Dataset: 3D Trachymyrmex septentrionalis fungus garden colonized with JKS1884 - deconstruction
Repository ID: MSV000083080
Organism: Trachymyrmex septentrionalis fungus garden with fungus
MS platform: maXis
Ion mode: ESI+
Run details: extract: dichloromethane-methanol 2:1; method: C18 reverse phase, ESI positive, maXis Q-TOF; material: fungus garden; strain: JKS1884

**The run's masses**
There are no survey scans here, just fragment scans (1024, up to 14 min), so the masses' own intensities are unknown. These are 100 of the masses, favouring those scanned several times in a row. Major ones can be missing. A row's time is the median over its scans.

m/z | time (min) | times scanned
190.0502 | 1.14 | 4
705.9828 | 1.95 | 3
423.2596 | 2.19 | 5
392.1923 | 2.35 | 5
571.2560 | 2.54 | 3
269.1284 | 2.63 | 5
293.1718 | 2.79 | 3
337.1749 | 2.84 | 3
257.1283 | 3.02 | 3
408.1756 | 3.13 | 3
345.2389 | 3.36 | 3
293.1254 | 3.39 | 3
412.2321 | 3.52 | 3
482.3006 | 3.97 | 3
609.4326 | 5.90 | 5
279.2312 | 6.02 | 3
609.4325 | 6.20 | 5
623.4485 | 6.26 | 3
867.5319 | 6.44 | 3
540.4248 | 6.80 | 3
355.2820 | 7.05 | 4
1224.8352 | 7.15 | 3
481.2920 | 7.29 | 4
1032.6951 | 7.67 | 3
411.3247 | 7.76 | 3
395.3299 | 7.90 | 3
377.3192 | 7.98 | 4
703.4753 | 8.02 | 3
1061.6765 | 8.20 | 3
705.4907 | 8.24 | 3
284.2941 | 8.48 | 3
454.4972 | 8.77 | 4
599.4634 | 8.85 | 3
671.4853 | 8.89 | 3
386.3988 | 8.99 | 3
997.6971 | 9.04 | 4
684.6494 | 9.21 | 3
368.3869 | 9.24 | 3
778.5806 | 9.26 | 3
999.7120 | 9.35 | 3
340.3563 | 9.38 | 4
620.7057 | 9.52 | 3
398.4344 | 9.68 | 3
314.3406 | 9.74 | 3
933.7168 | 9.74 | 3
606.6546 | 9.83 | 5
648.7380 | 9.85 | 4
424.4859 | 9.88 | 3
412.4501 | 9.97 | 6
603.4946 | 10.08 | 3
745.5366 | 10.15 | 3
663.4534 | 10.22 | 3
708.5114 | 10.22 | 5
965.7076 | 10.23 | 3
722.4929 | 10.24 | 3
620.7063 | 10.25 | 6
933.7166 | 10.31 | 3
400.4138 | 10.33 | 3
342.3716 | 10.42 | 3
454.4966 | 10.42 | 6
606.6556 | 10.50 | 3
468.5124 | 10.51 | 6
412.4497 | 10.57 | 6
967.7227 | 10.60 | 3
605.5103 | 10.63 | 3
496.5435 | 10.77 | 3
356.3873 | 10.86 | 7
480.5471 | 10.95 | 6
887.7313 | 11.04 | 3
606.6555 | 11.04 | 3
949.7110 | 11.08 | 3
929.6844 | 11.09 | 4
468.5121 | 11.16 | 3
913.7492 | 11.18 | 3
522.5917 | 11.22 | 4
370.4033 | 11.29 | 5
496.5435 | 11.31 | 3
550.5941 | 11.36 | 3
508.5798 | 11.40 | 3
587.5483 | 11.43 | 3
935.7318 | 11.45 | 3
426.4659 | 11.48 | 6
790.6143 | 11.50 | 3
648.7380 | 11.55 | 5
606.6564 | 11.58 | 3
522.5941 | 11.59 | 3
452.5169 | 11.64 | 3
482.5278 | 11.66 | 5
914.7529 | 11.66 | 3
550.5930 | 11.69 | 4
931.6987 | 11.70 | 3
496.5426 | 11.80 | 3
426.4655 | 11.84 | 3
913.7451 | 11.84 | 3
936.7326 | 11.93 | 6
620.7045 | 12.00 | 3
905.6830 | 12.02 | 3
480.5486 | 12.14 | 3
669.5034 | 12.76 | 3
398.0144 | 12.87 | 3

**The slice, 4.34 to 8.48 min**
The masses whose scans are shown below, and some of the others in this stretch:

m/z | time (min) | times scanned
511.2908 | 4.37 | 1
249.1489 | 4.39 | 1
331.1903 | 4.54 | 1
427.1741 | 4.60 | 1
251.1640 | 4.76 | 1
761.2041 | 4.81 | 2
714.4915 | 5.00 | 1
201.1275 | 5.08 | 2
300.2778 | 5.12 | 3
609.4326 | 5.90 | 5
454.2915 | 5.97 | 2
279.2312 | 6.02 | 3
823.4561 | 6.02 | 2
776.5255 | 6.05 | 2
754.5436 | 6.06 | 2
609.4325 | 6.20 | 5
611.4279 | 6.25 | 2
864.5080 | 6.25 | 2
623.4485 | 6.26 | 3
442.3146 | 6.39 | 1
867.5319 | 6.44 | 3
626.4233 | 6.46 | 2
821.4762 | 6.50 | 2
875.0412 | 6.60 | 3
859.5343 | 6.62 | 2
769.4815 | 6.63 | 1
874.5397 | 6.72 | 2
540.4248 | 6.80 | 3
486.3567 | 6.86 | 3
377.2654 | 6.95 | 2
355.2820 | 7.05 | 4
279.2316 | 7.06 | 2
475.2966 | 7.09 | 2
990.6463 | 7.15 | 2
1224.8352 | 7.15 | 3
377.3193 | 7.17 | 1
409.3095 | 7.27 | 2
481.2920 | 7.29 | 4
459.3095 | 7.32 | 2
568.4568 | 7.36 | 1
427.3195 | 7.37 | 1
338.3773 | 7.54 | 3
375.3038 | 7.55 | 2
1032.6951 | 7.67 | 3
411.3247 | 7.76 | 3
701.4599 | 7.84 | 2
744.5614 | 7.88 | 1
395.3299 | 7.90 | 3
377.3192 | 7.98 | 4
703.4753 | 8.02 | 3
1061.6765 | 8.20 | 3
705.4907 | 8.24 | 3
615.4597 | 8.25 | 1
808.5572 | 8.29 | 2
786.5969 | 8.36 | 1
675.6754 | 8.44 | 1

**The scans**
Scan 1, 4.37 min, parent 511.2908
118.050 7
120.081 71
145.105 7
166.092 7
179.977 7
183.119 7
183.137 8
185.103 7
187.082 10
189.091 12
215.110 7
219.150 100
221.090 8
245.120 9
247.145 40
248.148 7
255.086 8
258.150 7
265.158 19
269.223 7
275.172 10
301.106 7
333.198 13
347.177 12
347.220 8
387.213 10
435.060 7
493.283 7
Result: C28H39N4O5+; most likely C28H38N4O5 as [M+H]+. No structure assigned. Estimated probability 0.72.
Chance of each structure for C28H38N4O5 [M+H]+:
  0.21 Bilaid A, CC(C)C(NC(=O)C(N)Cc1ccccc1)C(=O)NC(C(=O)NC(Cc1ccccc1)C(=O)O)C(C)C
  0.04 CCCC(NC(=O)C(Cc1ccccc1)NC(=O)C(NC(=O)C(N)Cc1ccccc1)C(C)C)C(=O)O (in silico)
  0.75 not listed
Fragment ions:
  m/z 493.283 C28H37N4O4+
  m/z 347.177 C22H23N2O2+
  m/z 333.198 C22H25N2O+
  m/z 275.172 C11H23N4O4+
  m/z 269.223 C15H29N2O2+
  m/z 265.158 C17H19N3+•
  m/z 258.150 C16H20NO2+
  m/z 247.145 C14H19N2O2+
  m/z 219.150 C13H19N2O+
  m/z 189.091 C12H13O2+
  m/z 185.103 C7H13N4O2+
  m/z 120.081 C8H10N+
  m/z 118.050 C4H8NO3+

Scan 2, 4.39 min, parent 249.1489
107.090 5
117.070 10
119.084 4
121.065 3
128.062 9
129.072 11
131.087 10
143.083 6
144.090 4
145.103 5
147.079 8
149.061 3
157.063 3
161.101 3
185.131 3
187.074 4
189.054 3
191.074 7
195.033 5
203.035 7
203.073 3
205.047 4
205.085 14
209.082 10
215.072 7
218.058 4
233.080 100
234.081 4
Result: Ion formula probably C15H21O3+. Much of the strong signal is not assigned to this ion.

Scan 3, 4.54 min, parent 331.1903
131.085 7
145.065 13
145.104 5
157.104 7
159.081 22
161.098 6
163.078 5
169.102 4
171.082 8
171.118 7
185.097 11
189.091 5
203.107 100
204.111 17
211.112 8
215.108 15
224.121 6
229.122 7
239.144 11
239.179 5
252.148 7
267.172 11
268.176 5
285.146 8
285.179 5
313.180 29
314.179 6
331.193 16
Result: Composition C20H27O4+; not identified further. Estimated probability 1.00. Likely class: Prenol lipids.
Fragment ions:
  m/z 331.193 C20H27O4+ precursor
  m/z 313.180 C20H25O3+
  m/z 239.179 C18H23+
  m/z 239.144 C17H19O+
  m/z 229.122 C15H17O2+
  m/z 215.108 C14H15O2+
  m/z 211.112 C15H15O+
  m/z 203.107 C13H15O2+
  m/z 189.091 C12H13O2+
  m/z 185.097 C13H13O+
  m/z 171.118 C13H15+
  m/z 169.102 C13H13+
  m/z 159.081 C11H11O+
  m/z 145.065 C10H9O+
  m/z 131.085 C10H11+

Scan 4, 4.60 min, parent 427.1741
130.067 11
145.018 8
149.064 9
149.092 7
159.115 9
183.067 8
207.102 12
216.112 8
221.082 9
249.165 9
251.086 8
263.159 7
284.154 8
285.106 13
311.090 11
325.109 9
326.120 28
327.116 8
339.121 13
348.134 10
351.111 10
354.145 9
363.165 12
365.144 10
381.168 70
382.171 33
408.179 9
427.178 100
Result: Precursor loses CH2O2 to 381.168. Fragments with one fitting formula: 149.092 C5H13N2O3+.

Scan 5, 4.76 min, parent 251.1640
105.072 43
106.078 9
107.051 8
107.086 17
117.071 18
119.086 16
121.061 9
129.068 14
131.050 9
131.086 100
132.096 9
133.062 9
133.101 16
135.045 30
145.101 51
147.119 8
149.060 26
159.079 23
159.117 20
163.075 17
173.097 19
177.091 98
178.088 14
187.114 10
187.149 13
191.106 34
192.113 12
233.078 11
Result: C15H23O3+; most likely C15H22O3 as [M+H]+. No structure assigned. Estimated probability 0.94.
Fragment ions:
  m/z 191.106 C12H15O2+
  m/z 187.149 C14H19+
  m/z 177.091 C11H13O2+
  m/z 173.097 C12H13O+
  m/z 163.075 C10H11O2+
  m/z 159.117 C12H15+
  m/z 149.060 C9H9O2+
  m/z 145.101 C11H13+
  m/z 135.045 C8H7O2+
  m/z 133.101 C10H13+
  m/z 131.086 C10H11+
  m/z 131.050 C9H7O+
  m/z 119.086 C9H11+
  m/z 117.071 C9H9+
  m/z 107.086 C8H11+

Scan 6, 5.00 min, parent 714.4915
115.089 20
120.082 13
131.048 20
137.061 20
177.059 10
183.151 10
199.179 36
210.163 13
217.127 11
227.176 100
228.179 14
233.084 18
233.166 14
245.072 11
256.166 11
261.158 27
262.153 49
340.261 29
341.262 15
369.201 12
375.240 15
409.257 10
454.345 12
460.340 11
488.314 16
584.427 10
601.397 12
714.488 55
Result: Ion formula probably C38H64N7O6+. Estimated probability 0.57.
Fragment ions:
  m/z 714.488 C38H64N7O6+ precursor
  m/z 601.397 C33H53N4O6+
  m/z 488.314 C27H42N3O5+
  m/z 375.240 C20H31N4O3+
  m/z 340.261 C18H34N3O3+
  m/z 256.166 C12H22N3O3+
  m/z 245.072 C16H9N2O+
  m/z 233.166 C14H21N2O+
  m/z 233.084 C16H11NO+•
  m/z 227.176 C12H23N2O2+
  m/z 131.048 C7H5N3+•

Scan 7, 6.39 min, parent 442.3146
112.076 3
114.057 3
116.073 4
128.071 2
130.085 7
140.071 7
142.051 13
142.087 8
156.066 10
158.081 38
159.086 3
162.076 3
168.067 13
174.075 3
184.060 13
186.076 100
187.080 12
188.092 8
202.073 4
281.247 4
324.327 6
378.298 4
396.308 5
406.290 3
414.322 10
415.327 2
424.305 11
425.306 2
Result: Ion formula probably C24H44NO6+. Estimated probability 0.78.
Fragment ions:
  m/z 424.305 C24H42NO5+
  m/z 414.322 C23H44NO5+
  m/z 324.327 C21H42NO+
  m/z 281.247 C18H33O2+
  m/z 188.092 C8H14NO4+
  m/z 186.076 C8H12NO4+
  m/z 184.060 C8H10NO4+
  m/z 158.081 C7H12NO3+
  m/z 156.066 C7H10NO3+
  m/z 142.087 C7H12NO2+
  m/z 142.051 C6H8NO3+
  m/z 140.071 C7H10NO2+

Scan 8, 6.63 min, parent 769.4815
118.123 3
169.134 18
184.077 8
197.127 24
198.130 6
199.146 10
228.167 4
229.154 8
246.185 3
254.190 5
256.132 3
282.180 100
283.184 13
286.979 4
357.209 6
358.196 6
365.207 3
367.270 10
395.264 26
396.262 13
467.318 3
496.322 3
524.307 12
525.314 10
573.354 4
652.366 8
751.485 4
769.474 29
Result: Ion formula probably C36H65N8O10+. Estimated probability 0.60.
Fragment ions:
  m/z 769.474 C36H65N8O10+ precursor
  m/z 652.366 C30H50N7O9+
  m/z 254.190 C18H24N+
  m/z 184.077 C12H10NO+
  m/z 169.134 C9H17N2O+

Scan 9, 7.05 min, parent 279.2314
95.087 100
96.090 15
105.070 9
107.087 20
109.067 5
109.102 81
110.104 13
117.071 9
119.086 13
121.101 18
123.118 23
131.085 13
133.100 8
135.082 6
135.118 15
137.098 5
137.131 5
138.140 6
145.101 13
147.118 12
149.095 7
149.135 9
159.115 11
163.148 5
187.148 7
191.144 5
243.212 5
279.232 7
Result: Composition C18H31O2+; not identified further. Estimated probability 1.00.
Fragment ions:
  m/z 279.232 C18H31O2+ precursor
  m/z 243.212 C18H27+
  m/z 191.144 C13H19O+
  m/z 163.148 C12H19+
  m/z 149.095 C10H13O+
  m/z 147.118 C11H15+
  m/z 145.101 C11H13+
  m/z 135.118 C10H15+
  m/z 135.082 C9H11O+
  m/z 131.085 C10H11+
  m/z 123.118 C9H15+
  m/z 121.101 C9H13+
  m/z 119.086 C9H11+
  m/z 109.102 C8H13+
  m/z 107.087 C8H11+
  m/z 105.070 C8H9+

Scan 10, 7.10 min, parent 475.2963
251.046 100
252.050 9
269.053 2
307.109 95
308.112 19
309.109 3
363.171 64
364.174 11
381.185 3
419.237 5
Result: C28H44O4P+; most likely C28H43O4P as [M+H]+. No structure assigned. Estimated probability 0.89. Likely class: Organic phosphoric acids and derivatives.
Fragment ions:
  m/z 419.237 C24H36O4P+
  m/z 363.171 C20H28O4P+
  m/z 307.109 C16H20O4P+
  m/z 251.046 C12H12O4P+

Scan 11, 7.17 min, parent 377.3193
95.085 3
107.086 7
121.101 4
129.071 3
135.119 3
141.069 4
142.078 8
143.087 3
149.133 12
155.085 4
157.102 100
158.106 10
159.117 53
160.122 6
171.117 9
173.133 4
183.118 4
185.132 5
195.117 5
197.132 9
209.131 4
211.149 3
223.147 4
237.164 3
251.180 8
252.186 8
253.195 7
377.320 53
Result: Ion formula probably C28H41+. Estimated probability 0.75.
Fragment ions:
  m/z 377.320 C28H41+ precursor
  m/z 253.195 C19H25+
  m/z 251.180 C19H23+
  m/z 223.147 C17H19+
  m/z 195.117 C15H15+
  m/z 185.132 C14H17+
  m/z 183.118 C14H15+
  m/z 173.133 C13H17+
  m/z 171.117 C13H15+
  m/z 159.117 C12H15+
  m/z 157.102 C12H13+
  m/z 149.133 C11H17+
  m/z 141.069 C11H9+
  m/z 121.101 C9H13+
  m/z 107.086 C8H11+

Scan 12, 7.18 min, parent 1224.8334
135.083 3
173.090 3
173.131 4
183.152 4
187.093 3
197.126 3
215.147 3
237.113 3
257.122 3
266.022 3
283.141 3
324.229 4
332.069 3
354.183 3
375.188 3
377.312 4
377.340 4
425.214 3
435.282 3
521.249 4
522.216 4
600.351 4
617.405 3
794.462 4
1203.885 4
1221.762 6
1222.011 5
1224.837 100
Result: Ion formula probably C62H111N11NaO12+. A better scan would help confirm this. Estimated probability 0.88.

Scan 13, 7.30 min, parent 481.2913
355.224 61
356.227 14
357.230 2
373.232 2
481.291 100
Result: C28H42NaO5+; most likely C28H42O5 as [M+Na]+. No structure assigned. Estimated probability 0.79.
Fragment ions:
  m/z 481.291 C28H42NaO5+ precursor
  m/z 355.224 C21H32NaO3+

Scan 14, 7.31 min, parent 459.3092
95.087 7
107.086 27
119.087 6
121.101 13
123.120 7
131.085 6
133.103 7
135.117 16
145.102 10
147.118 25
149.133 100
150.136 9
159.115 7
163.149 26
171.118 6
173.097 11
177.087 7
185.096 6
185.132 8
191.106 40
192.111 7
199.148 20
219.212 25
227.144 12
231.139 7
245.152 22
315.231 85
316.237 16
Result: Elutes with scan 13, and the two masses fit one molecule, C28H42O5, as [M+Na]+ there and [M+H]+ here. That would make the ion C28H43O5+.
Chance of each structure for C28H42O5 [M+H]+:
  0.19 Chaxine B, CC(C)C(C)C=CC(C)C1CCC2C(=CC(=O)OC3(C)CCC(O)CC3=O)C(=O)CCC21C
  0.81 not listed
Fragment ions:
  m/z 315.231 C21H31O2+
  m/z 231.139 C15H19O2+
  m/z 227.144 C16H19O+
  m/z 219.212 C16H27+
  m/z 199.148 C15H19+
  m/z 191.106 C12H15O2+
  m/z 185.132 C14H17+
  m/z 185.096 C13H13O+
  m/z 173.097 C12H13O+
  m/z 171.118 C13H15+
  m/z 163.149 C12H19+
  m/z 149.133 C11H17+
  m/z 145.102 C11H13+
  m/z 135.117 C10H15+
  m/z 131.085 C10H11+
  m/z 121.101 C9H13+
  m/z 107.086 C8H11+

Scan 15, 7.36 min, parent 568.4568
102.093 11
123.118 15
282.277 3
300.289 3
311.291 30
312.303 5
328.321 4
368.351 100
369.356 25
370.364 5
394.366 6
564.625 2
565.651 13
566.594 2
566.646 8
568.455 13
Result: Composition C33H62NO6+; not identified further. A better scan would help confirm this.

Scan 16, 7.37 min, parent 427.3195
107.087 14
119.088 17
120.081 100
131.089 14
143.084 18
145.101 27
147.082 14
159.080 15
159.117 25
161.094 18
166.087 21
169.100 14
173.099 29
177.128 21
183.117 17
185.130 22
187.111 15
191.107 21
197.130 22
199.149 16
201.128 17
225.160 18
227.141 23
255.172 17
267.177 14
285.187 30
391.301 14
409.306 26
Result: Precursor loses 2 H2O to 391.301. Fragments with one fitting formula: 159.117 C12H15+, 145.101 C11H13+, 120.081 C8H10N+. Commonly read as 120.081 (phenylalanine immonium), though other structures fit.

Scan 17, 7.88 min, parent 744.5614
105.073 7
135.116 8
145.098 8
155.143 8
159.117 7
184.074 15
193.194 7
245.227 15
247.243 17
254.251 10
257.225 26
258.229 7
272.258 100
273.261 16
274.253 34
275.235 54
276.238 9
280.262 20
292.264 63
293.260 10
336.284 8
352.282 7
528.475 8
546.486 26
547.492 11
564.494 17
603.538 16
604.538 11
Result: Composition C41H78NO10+; not identified further. Estimated probability 0.92. Likely class: Sphingolipids.
Fragment ions:
  m/z 603.538 C39H71O4+
  m/z 564.494 C39H64O2+•
  m/z 292.264 C19H34NO+
  m/z 274.253 C19H32N+
  m/z 272.258 C16H34NO2+
  m/z 257.225 C19H29+
  m/z 247.243 C18H31+
  m/z 245.227 C18H29+
  m/z 159.117 C12H15+
  m/z 155.143 C10H19O+
  m/z 135.116 C10H15+

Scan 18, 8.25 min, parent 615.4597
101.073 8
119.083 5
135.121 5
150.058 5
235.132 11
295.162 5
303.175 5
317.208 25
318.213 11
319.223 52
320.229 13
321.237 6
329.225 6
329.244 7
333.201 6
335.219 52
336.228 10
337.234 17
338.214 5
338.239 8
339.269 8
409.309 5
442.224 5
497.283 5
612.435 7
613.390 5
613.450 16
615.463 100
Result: Ion formula probably C36H64NaO6+.

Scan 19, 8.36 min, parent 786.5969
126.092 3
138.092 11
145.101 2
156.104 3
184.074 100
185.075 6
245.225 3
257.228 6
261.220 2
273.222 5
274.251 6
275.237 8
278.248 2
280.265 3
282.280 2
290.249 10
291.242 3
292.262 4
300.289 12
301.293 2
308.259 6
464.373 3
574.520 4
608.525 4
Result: Lipid: PC 36:2 (C44H84NO8P, [M+H]+).
Fragment ions:
  m/z 608.525 C37H70NO5+
  m/z 308.259 C19H34NO2+
  m/z 300.289 C18H38NO2+
  m/z 290.249 C19H32NO+
  m/z 275.237 C19H31O+
  m/z 273.222 C19H29O+
  m/z 257.228 C19H29+
  m/z 184.074 C5H15NO4P+
  m/z 138.092 C8H12NO+

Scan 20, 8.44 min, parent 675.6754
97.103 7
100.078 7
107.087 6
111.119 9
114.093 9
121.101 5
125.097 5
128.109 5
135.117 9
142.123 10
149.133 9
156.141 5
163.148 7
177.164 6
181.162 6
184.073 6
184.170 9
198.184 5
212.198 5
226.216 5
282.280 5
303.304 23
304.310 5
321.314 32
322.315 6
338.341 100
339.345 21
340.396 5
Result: Composition C44H87N2O2+; not identified further. Estimated probability 0.99. Likely class: Fatty Acyls.
Fragment ions:
  m/z 340.396 C23H50N+
  m/z 338.341 C22H44NO+
  m/z 321.314 C22H41O+
  m/z 303.304 C22H39+
  m/z 282.280 C18H36NO+
  m/z 226.216 C14H28NO+
  m/z 184.170 C11H22NO+
  m/z 177.164 C13H21+
  m/z 163.148 C12H19+
  m/z 149.133 C11H17+
  m/z 142.123 C8H16NO+
  m/z 135.117 C10H15+
  m/z 125.097 C8H13O+
  m/z 121.101 C9H13+
  m/z 107.087 C8H11+

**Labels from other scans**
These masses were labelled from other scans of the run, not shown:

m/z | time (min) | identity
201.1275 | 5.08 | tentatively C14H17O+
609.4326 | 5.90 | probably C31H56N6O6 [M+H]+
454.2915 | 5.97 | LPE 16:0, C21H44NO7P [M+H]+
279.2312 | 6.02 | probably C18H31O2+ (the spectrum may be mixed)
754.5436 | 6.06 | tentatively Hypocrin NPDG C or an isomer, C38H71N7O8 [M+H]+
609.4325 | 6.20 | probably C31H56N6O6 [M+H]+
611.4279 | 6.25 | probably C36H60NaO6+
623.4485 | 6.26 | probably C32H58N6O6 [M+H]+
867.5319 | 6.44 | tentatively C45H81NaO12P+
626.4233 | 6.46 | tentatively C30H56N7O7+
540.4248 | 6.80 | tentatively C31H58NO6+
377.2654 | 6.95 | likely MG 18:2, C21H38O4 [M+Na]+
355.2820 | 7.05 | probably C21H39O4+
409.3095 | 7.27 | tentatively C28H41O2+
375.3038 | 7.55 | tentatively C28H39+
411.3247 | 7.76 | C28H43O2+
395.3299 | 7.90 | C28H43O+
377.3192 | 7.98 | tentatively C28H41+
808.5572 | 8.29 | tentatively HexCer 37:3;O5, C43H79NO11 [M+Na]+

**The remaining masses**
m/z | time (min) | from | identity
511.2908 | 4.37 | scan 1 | probably C28H38N4O5 [M+H]+
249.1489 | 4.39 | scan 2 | tentatively C15H21O3+ (the spectrum may be mixed)
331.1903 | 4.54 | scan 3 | C20H27O4+
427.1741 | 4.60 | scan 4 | unlabelled
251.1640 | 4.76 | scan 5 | probably C15H22O3 [M+H]+
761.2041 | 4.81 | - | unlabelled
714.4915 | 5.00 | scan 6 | tentatively C38H64N7O6+
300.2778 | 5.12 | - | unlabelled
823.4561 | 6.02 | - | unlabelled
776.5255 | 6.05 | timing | probably [M+Na]+ of the molecule that gives 754.5436 (tentatively Hypocrin NPDG C or an isomer)
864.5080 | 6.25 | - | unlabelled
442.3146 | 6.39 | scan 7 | tentatively C24H44NO6+
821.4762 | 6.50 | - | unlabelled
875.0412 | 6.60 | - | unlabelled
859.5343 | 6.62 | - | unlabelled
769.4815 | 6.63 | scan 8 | tentatively C36H65N8O10+
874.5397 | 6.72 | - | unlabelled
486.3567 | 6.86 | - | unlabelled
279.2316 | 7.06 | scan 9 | C18H31O2+
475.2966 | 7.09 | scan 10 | probably C28H43O4P [M+H]+
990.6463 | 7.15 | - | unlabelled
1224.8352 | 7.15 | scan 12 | tentatively C62H111N11NaO12+
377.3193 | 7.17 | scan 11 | tentatively C28H41+
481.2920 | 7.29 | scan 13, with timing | probably [M+Na]+ of the molecule that gives 459.3095 (C28H42O5)
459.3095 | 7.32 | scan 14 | probably C28H42O5 [M+H]+
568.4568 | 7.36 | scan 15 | probably C33H62NO6+
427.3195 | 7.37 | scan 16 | unlabelled
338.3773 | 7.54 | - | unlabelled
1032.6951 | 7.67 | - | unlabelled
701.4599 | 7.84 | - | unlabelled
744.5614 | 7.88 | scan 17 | C41H78NO10+
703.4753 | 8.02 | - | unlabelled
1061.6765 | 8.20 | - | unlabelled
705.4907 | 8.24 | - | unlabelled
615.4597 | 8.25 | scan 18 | tentatively C36H64NaO6+
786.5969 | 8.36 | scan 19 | PC 36:2, C44H84NO8P [M+H]+
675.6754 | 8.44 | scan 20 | C44H87N2O2+

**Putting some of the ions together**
- At 6.06 min, 2 masses probably come from one molecule, tentatively Hypocrin NPDG C or an isomer (C38H71N7O8): 754.5436 [M+H]+ and 776.5255 [M+Na]+.
- At 7.32 min, 2 masses probably come from one molecule, C28H42O5: 459.3095 [M+H]+ and 481.2920 [M+Na]+.